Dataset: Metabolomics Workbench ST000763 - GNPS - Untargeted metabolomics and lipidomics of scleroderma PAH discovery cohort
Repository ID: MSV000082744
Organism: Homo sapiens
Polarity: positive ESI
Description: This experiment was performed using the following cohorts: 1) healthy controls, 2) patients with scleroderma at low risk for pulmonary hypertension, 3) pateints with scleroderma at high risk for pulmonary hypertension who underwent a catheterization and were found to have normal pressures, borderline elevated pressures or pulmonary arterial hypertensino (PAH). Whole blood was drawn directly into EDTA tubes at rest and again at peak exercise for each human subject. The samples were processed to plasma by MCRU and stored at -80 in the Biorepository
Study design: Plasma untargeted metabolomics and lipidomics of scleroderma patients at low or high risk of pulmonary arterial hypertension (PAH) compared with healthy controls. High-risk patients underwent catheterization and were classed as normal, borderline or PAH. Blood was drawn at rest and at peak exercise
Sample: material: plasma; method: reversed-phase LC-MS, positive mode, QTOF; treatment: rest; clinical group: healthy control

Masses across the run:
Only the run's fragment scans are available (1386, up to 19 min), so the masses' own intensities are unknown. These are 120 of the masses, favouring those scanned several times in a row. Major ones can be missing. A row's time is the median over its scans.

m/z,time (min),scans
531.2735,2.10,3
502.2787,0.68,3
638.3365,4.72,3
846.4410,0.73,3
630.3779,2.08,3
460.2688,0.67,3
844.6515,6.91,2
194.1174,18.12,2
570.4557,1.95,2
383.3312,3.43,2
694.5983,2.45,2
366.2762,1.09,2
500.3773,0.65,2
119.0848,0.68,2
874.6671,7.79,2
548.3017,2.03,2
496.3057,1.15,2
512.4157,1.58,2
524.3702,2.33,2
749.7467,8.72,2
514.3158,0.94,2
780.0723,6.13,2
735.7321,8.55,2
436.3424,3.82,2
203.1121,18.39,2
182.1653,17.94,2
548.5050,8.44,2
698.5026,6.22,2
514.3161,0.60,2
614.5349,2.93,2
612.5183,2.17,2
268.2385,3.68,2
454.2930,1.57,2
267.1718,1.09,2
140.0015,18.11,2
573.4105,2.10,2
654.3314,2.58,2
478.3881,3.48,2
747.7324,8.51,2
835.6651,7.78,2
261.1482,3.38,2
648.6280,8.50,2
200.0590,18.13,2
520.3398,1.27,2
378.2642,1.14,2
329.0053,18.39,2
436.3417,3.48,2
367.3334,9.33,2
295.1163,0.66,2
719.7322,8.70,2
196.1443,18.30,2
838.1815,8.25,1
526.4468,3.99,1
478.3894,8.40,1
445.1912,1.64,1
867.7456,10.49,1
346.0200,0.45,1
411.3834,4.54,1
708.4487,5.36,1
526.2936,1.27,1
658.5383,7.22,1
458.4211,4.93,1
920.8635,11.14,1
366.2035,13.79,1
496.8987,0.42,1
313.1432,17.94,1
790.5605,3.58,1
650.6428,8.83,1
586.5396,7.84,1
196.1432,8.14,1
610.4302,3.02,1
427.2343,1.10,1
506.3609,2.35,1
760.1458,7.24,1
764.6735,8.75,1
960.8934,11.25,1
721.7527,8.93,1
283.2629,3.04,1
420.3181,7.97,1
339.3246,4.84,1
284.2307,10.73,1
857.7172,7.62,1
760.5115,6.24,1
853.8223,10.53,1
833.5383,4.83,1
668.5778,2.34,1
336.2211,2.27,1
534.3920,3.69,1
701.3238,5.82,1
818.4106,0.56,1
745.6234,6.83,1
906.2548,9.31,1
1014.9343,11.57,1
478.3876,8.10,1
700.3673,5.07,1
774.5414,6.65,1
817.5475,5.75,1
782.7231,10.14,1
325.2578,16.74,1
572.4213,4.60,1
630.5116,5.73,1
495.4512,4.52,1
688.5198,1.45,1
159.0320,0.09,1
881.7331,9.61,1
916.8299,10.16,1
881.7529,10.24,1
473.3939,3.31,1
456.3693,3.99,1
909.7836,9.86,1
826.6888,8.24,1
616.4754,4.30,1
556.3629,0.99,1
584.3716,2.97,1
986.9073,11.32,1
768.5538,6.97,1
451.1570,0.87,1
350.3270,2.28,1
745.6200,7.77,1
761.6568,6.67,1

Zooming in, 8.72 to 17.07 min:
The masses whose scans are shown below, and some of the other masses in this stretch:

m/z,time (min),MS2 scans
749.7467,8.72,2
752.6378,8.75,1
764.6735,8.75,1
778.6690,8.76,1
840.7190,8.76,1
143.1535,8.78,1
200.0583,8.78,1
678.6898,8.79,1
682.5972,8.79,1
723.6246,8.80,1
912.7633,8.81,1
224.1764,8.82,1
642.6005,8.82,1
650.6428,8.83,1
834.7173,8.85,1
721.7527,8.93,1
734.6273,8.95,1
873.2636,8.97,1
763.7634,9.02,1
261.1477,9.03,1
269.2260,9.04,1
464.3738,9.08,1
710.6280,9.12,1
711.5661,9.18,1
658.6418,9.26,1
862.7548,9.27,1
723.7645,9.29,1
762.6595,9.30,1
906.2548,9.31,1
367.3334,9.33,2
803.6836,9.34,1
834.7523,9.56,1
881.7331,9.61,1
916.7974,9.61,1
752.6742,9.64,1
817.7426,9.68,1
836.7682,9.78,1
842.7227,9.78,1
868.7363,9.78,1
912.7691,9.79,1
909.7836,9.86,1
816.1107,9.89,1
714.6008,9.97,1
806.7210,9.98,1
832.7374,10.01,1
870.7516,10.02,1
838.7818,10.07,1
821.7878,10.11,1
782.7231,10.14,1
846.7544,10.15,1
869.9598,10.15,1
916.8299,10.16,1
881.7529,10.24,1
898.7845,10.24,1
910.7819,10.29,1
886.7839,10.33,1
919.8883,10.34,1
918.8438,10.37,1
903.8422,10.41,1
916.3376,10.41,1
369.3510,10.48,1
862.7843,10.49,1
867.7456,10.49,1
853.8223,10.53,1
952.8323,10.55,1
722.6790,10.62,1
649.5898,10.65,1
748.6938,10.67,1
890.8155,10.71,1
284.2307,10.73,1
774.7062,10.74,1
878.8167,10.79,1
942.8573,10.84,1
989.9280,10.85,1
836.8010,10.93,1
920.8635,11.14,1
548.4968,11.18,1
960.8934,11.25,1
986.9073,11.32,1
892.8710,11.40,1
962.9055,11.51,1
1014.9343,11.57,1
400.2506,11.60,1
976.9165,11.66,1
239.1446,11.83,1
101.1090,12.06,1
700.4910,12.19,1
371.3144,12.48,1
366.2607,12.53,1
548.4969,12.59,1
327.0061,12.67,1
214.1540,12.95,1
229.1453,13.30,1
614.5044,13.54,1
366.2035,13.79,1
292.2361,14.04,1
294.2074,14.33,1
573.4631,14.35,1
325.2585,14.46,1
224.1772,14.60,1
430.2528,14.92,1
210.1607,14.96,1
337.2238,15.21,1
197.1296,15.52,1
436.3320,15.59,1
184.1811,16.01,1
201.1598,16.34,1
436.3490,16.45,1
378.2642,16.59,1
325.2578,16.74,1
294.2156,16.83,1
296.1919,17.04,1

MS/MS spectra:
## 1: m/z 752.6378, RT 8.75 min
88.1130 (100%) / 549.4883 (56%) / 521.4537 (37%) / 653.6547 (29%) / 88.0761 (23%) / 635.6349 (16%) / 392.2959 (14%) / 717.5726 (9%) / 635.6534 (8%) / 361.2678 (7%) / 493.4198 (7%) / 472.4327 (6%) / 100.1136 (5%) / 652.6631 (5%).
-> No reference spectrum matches. No confident formula. Fragments with one fitting formula: 88.1130 C5H14N+, 88.0761 C4H10NO+.

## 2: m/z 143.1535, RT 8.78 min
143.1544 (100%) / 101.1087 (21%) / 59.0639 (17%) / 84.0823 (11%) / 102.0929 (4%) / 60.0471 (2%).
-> Ion formula probably C8H19N2+. The call may need more than this one scan.

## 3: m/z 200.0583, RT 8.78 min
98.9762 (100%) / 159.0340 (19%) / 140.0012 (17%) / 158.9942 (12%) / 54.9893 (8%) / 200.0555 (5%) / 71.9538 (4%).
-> Probably not a sample metabolite as such: calcium adduct ion, CaC7H14NO3+.

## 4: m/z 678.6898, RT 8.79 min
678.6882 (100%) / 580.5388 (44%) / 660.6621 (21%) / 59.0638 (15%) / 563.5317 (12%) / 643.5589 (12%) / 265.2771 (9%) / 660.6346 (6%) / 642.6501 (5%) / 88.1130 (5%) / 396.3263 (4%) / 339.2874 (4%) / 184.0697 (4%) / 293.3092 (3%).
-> Likely inorganic or metal-containing ion.

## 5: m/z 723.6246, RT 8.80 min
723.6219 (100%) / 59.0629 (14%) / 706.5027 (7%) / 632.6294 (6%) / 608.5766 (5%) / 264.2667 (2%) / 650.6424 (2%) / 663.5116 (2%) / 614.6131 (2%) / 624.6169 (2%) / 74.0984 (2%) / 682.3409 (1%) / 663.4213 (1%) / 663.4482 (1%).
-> Composition C43H83N2O6+; not identified further. This ion alone may not settle the call.

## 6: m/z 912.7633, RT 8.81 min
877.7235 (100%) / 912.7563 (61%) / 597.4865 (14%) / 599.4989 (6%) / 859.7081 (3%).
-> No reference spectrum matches. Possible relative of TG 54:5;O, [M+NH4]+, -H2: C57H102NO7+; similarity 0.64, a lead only. No confident formula.

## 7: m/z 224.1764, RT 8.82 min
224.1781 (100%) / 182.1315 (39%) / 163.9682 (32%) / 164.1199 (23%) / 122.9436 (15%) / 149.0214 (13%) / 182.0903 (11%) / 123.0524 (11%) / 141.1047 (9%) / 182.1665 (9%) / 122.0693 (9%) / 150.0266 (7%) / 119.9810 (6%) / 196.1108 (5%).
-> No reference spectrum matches. No confident formula. Mass differences fit C2H2O to 182.1665.

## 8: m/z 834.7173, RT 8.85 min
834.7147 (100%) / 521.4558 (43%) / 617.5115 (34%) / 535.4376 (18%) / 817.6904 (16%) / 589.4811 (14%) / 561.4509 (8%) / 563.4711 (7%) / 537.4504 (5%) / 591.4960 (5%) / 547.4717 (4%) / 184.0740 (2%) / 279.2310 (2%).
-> Ion formula probably C51H96NO7+.
Annotated peaks:
- 279.2310 = C18H31O2+
- 521.4558 = C33H61O4+
- 535.4376 = C33H59O5+
- 537.4504 = C33H61O5+
- 547.4717 = C35H63O4+
- 561.4509 = C35H61O5+
- 589.4811 = C37H65O5+
- 591.4960 = C37H67O5+
- 617.5115 = C39H69O5+
- 817.6904 = C51H93O7+ (NH3 lost)
- 834.7147 = C51H96NO7+ (precursor)

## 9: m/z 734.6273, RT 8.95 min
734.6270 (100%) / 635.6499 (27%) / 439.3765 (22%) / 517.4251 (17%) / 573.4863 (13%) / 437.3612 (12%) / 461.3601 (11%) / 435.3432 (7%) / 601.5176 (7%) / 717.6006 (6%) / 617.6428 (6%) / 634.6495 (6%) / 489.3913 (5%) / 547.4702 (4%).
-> Composition C45H84NO6+; not identified further. Likely class: Glycerolipids.
Annotated peaks:
- 437.3612 = C27H49O4+
- 439.3765 = C27H51O4+
- 517.4251 = C33H57O4+
- 547.4702 = C35H63O4+ (C10H21NO2 lost)
- 573.4863 = C37H65O4+ (C8H19NO2 lost)
- 601.5176 = C39H69O4+ (C6H15NO2 lost)
- 634.6495 = C42H84NO2+ (C3O4 lost)
- 717.6006 = C45H81O6+ (NH3 lost)
- 734.6270 = C45H84NO6+ (precursor)

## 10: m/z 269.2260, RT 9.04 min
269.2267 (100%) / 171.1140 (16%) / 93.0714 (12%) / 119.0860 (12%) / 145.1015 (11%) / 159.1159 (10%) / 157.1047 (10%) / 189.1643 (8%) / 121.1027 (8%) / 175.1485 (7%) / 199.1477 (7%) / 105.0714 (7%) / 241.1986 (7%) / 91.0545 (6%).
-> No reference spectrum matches. No confident formula. Fragments with one fitting formula: 145.1015 C11H13+, 119.0860 C9H11+, 91.0545 C7H7+.

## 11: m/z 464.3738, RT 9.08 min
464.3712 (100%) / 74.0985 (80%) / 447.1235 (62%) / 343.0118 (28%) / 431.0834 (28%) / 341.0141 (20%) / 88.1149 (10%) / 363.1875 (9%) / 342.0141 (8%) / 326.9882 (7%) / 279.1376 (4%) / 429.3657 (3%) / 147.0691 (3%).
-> Ion formula probably C28H50NO4+. A better scan would help confirm this. Some main peaks are unassigned, so the spectrum may be mixed.

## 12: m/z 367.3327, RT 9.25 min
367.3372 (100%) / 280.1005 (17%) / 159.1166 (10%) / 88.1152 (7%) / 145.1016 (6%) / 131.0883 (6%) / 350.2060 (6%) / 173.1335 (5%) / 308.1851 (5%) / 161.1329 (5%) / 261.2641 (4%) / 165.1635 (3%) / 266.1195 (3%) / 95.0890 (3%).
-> Ion formula probably C27H43+. A better scan would help confirm this.

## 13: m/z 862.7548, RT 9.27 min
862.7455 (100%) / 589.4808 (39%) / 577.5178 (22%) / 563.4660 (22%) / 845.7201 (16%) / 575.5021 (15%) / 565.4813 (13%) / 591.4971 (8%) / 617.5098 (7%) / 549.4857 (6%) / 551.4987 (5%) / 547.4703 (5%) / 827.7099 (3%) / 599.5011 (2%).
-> Likely formula C53H96O7 ([M+NH4]+, ion C53H100NO7+). Likely class: Glycerolipids.
Annotated peaks:
- 547.4703 = C35H63O4+
- 549.4857 = C35H65O4+
- 563.4660 = C35H63O5+
- 565.4813 = C35H65O5+
- 575.5021 = C37H67O4+
- 577.5178 = C37H69O4+
- 589.4808 = C37H65O5+
- 591.4971 = C37H67O5+
- 827.7099 = C53H95O6+ (H2O + NH3 lost)
- 845.7201 = C53H97O7+ (NH3 lost)
- 862.7455 = C53H100NO7+ (precursor)

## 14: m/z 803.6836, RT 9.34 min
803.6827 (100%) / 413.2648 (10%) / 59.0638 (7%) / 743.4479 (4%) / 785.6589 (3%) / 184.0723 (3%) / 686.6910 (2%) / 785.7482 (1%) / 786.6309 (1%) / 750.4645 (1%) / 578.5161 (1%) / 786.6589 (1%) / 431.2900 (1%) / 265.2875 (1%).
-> Ion formula probably C49H91N2O6+. This ion alone may not settle the call.

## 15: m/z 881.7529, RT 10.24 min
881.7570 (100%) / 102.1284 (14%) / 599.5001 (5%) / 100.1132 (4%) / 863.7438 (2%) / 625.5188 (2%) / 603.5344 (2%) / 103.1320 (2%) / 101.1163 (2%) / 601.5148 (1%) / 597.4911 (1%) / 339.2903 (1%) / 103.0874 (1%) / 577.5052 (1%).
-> Ion formula probably C55H102NaO6+.

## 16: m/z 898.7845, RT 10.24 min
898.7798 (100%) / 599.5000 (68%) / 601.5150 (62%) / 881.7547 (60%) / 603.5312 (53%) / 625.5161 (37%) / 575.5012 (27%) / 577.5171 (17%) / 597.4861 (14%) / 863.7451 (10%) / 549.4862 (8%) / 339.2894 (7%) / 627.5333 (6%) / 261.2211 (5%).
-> Lipid: TG 54:5 (C57H100O6, [M+NH4]+).
Annotated peaks:
- 261.2211 = C18H29O+
- 339.2894 = C21H39O3+
- 549.4862 = C35H65O4+
- 575.5012 = C37H67O4+
- 577.5171 = C37H69O4+
- 597.4861 = C39H65O4+
- 625.5161 = C41H69O4+
- 627.5333 = C41H71O4+
- 863.7451 = C57H99O5+ (H2O + NH3 lost)
- 898.7798 = C57H104NO6+ (precursor)

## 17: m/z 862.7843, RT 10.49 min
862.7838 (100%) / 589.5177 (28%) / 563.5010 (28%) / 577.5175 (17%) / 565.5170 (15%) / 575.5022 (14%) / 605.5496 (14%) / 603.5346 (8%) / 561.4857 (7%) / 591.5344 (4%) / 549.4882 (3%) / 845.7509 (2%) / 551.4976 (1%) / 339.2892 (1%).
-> [M+NH4]+ of TG 51:2, C54H100O6 (rule-based lipid annotation). Sum composition; the individual chains are not resolved.
Annotated peaks:
- 339.2892 = C21H39O3+
- 549.4882 = C35H65O4+
- 561.4857 = C36H65O4+
- 563.5010 = C36H67O4+
- 565.5170 = C36H69O4+
- 575.5022 = C37H67O4+
- 577.5175 = C37H69O4+
- 589.5177 = C38H69O4+
- 591.5344 = C38H71O4+
- 603.5346 = C39H71O4+
- 605.5496 = C39H73O4+
- 862.7838 = C54H104NO6+ (precursor)

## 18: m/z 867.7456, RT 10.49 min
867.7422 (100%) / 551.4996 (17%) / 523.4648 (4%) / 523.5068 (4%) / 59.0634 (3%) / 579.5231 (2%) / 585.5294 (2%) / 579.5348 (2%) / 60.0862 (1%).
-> Appears at about the same time as scan 17, and together they fit one molecule, C54H100O6, as [M+NH4]+ there and [M+Na]+ here. Without that clue: Ion formula probably C56H99O6+. A better scan would help confirm this.

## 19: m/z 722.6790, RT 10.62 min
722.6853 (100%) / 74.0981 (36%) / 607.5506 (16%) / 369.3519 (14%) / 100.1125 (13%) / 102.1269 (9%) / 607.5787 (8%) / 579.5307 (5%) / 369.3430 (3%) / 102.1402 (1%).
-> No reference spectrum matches. No confident formula. Fragments with one fitting formula: 102.1269 C6H16N+, 100.1125 C6H14N+.

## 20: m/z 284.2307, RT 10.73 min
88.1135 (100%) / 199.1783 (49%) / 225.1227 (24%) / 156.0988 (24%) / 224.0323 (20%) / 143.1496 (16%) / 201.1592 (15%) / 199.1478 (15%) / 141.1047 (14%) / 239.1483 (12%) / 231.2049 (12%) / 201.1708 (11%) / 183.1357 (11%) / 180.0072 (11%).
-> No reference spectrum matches. No confident formula.

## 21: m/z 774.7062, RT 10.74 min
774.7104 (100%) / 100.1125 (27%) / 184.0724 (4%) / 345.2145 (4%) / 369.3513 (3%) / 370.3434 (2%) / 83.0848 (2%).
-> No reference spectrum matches. No confident formula. Fragments with one fitting formula: 100.1125 C6H14N+, 83.0848 C6H11+.

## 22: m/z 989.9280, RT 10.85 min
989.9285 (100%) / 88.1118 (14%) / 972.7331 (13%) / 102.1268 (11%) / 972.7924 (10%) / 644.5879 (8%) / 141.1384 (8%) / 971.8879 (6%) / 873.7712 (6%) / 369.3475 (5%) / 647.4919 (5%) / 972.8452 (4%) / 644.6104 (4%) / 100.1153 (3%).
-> Ion formula probably C63H122NO6+. The selected precursor is its M+1 isotope peak.

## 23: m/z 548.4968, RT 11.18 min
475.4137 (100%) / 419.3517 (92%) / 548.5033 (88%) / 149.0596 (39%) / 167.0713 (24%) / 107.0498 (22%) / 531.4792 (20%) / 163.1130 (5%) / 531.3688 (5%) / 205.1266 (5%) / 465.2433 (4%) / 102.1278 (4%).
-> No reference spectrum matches. No confident formula. Fragments with one fitting formula: 167.0713 C9H11O3+, 107.0498 C7H7O+.

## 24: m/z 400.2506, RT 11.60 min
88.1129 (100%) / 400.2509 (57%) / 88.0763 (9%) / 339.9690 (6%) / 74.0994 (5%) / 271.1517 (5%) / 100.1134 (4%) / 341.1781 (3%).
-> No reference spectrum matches. Ranked ion formulas (unconfirmed): C21H38NO4S+, score 0.59. The first would be C21H37NO4S as [M+H]+. Assuming C21H38NO4S+: fragments: 271.1517 C18H23S+, 88.1129 C5H14N+, 88.0763 C4H10NO+.

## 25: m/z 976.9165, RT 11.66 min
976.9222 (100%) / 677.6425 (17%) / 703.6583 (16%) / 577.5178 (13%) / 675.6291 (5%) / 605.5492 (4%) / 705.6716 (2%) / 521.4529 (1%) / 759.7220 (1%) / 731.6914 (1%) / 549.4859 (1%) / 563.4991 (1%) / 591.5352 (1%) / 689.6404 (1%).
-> Ion formula probably C62H120NO6+.

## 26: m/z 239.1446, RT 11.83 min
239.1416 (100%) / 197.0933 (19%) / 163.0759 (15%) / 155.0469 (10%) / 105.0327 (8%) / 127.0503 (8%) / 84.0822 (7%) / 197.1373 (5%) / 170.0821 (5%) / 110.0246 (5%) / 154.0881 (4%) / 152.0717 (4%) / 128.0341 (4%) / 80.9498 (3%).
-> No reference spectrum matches. No confident formula.

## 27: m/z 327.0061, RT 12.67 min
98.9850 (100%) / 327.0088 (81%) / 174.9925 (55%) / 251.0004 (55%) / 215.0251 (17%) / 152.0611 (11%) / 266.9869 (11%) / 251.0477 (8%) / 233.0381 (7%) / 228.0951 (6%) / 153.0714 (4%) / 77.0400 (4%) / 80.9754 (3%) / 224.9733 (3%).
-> Likely formula C9H18Cl3O4P ([M+H]+, ion C9H19Cl3O4P+).

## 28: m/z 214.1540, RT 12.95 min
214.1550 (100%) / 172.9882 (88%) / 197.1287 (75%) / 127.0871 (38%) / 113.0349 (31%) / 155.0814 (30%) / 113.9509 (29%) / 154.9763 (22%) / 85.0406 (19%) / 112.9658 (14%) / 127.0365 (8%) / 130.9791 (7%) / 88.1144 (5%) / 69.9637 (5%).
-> Likely formula C10H19N3O2 ([M+H]+, ion C10H20N3O2+).
Annotated peaks:
- 85.0406 = C3H5N2O+ (C7H15NO lost)
- 113.0349 = C4H5N2O2+ (C6H15N lost)
- 127.0871 = C6H11N2O+ (C4H9NO lost)
- 155.0814 = C7H11N2O2+ (C3H9N lost)
- 197.1287 = C10H17N2O2+ (NH3 lost)
- 214.1550 = C10H20N3O2+ (precursor)

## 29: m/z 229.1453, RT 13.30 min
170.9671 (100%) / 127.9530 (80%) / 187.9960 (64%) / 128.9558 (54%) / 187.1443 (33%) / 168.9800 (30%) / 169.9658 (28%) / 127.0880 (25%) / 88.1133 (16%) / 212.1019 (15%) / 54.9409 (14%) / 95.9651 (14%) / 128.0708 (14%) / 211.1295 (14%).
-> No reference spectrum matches. No confident formula.

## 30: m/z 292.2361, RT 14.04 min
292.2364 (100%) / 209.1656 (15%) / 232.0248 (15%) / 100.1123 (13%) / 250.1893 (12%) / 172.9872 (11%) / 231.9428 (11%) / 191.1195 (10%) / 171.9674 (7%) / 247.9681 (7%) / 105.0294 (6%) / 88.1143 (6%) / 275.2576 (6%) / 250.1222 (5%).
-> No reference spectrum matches. No confident formula. Mass differences fit C3H6 to 250.1893. Fragments with one fitting formula: 100.1123 C6H14N+.

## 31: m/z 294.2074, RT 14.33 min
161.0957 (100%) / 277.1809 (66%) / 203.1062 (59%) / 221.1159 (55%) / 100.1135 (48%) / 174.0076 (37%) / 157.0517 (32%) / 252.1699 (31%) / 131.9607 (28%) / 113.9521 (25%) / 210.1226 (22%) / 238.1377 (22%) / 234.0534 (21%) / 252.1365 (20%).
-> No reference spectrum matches. Ranked ion formulas (unconfirmed): C17H28NO3+, score 0.34. Mass differences fit NH3 to 277.1809.

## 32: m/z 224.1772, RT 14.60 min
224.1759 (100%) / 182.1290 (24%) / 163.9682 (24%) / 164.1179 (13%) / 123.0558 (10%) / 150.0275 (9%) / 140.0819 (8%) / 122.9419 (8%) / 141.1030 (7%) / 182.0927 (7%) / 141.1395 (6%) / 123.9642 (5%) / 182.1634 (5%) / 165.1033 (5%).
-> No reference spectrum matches. No confident formula. Mass differences fit C3H9N to 165.1033. Fragments with one fitting formula: 164.1179 C9H14N3+, 141.1395 C8H17N2+, 141.1030 C7H13N2O+, 123.0558 C6H7N2O+.

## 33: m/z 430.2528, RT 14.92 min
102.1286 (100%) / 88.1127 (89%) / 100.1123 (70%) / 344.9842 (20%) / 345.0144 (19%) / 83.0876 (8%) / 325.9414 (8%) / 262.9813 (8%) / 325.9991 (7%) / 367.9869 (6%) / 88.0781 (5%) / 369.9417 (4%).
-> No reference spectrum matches. Ranked ion formulas (unconfirmed): C32H32N+, score 0.44. Fragments with one fitting formula: 102.1286 C6H16N+, 100.1123 C6H14N+, 88.1127 C5H14N+.

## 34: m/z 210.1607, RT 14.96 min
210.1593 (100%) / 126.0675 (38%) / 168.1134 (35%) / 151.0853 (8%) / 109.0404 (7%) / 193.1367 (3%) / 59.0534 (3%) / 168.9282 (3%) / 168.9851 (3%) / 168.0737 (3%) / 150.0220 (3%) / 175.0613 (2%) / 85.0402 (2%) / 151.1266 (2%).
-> Ion formula probably C11H20N3O+. The call may need more than this one scan.

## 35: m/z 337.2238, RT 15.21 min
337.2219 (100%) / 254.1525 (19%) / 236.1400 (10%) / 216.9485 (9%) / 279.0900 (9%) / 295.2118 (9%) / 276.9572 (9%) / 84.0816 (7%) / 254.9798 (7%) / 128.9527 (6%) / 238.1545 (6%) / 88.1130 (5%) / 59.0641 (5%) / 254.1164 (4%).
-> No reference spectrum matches. No confident formula. Fragments with one fitting formula: 88.1130 C5H14N+, 84.0816 C5H10N+.

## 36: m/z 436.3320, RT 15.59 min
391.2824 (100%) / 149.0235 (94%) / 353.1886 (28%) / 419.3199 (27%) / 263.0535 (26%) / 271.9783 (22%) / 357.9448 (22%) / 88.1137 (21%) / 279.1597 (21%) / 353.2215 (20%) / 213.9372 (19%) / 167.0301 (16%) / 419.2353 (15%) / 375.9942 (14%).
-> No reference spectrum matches. No confident formula.

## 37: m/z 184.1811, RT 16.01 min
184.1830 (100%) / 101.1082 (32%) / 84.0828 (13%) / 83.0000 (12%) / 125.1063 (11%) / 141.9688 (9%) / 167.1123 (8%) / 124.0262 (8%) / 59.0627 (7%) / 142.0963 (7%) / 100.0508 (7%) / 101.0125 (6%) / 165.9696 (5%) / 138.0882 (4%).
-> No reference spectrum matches. No confident formula. Fragments with one fitting formula: 101.1082 C5H13N2+.

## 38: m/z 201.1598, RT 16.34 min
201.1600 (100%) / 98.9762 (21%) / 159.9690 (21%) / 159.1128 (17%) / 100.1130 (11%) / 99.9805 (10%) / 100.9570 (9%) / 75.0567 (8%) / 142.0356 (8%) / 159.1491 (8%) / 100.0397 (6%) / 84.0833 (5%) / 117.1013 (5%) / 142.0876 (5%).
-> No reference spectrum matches. No confident formula. Mass differences fit C2H2O to 159.1491, C3H6 to 159.1128, C3H9N to 142.0876. Fragments with one fitting formula: 100.1130 C6H14N+, 100.0397 C4H6NO2+.

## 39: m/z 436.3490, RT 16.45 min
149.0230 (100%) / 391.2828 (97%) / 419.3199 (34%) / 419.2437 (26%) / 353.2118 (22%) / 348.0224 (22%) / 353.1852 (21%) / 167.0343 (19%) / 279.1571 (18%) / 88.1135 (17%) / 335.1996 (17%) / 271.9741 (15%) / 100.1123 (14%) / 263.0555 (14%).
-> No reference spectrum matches. No confident formula. Fragments with one fitting formula: 100.1123 C6H14N+.

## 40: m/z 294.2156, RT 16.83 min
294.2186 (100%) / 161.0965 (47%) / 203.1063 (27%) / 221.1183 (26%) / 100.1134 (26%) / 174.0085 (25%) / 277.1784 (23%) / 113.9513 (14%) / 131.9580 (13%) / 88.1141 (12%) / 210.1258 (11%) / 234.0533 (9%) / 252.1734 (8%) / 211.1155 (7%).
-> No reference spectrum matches. No confident formula.

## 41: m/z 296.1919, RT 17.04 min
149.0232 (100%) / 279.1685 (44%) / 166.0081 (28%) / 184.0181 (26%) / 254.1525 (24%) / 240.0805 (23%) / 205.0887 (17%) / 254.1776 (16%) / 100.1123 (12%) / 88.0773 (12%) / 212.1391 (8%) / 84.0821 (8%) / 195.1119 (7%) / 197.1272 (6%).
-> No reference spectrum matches. No confident formula.

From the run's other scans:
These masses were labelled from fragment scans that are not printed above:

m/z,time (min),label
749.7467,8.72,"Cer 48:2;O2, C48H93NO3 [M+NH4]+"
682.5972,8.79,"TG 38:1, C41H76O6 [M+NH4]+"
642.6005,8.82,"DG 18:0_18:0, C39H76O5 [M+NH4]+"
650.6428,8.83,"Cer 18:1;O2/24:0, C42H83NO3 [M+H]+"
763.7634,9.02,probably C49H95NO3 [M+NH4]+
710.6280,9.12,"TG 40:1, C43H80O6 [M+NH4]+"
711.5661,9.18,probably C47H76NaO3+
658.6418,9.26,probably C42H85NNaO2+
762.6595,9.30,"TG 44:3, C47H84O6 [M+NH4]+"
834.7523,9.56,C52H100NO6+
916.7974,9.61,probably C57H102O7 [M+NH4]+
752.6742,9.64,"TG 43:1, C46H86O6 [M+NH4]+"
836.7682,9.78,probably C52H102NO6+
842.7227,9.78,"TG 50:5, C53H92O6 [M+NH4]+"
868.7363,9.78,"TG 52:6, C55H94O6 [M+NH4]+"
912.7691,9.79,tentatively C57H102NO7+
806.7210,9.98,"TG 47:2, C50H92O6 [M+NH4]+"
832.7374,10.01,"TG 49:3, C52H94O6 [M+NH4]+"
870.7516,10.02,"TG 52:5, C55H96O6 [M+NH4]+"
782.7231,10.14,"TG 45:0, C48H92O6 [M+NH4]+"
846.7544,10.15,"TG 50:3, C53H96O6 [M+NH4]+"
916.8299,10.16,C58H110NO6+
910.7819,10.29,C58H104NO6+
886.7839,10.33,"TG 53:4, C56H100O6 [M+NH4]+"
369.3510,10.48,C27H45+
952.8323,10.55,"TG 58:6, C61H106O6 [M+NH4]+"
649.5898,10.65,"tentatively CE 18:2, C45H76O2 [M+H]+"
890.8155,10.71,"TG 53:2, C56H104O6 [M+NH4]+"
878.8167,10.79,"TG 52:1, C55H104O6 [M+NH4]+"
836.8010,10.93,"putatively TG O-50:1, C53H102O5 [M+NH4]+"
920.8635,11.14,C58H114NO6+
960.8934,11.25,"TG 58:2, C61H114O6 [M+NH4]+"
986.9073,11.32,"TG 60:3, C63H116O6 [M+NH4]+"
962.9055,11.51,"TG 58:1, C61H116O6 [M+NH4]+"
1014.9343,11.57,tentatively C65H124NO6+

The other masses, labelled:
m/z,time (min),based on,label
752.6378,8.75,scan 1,unknown
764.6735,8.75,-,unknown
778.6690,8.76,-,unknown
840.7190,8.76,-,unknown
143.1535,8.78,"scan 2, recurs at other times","tentatively C8H19N2+ (perhaps background, or a peak's tail)"
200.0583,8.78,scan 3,probably a calcium adduct ion
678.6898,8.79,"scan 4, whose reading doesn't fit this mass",unknown
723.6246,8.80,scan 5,probably C43H83N2O6+
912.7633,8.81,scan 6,unknown
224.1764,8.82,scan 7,unknown
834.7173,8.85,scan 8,tentatively C51H96NO7+
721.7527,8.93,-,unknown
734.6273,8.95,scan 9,C45H84NO6+
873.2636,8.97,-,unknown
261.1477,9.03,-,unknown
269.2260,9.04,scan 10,unknown
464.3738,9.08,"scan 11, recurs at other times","tentatively C28H50NO4+ (the spectrum may be mixed) (perhaps background, or a peak's tail)"
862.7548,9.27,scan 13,probably C53H96O7 [M+NH4]+
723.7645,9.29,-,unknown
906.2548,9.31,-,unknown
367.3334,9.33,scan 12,tentatively C27H43+
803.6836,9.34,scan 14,tentatively C49H91N2O6+
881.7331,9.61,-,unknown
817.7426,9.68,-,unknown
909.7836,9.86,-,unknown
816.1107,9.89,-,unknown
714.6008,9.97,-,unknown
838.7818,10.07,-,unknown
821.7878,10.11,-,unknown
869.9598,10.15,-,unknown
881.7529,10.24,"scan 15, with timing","tentatively C55H102NaO6+, though it may just be [M+H]+ of the molecule that gives 898.7845 (TG 54:5)"
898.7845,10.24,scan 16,"TG 54:5, C57H100O6 [M+NH4]+"
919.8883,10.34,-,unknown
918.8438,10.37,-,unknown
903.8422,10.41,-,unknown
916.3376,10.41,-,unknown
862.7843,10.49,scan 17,"TG 51:2, C54H100O6 [M+NH4]+"
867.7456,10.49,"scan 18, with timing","tentatively C56H99O6+, though it may just be [M+Na]+ of the molecule that gives 862.7843 (TG 51:2)"
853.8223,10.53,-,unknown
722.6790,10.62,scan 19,unknown
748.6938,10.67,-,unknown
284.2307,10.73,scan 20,unknown
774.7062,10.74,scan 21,unknown
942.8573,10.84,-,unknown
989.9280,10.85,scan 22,perhaps an isotope peak of C63H122NO6+
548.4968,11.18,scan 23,unknown
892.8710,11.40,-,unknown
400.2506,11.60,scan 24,unknown
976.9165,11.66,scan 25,perhaps an isotope peak of C62H120NO6+
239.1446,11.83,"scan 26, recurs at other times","unknown (perhaps background, or a peak's tail)"
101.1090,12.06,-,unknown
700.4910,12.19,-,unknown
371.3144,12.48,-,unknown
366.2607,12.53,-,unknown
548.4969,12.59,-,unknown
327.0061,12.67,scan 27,probably C9H18Cl3O4P [M+H]+
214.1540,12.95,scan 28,probably C10H19N3O2 [M+H]+
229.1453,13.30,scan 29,unknown
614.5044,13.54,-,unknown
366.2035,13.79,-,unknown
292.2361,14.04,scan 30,unknown
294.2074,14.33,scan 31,unknown
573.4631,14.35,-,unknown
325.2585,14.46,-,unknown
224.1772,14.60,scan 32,unknown
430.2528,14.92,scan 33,unknown
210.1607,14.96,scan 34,tentatively C11H20N3O+
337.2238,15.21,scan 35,unknown
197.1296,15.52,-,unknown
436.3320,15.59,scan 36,unknown
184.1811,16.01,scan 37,unknown
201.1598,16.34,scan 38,unknown
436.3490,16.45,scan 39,unknown
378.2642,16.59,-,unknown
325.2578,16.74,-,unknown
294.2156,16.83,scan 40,unknown
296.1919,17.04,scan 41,unknown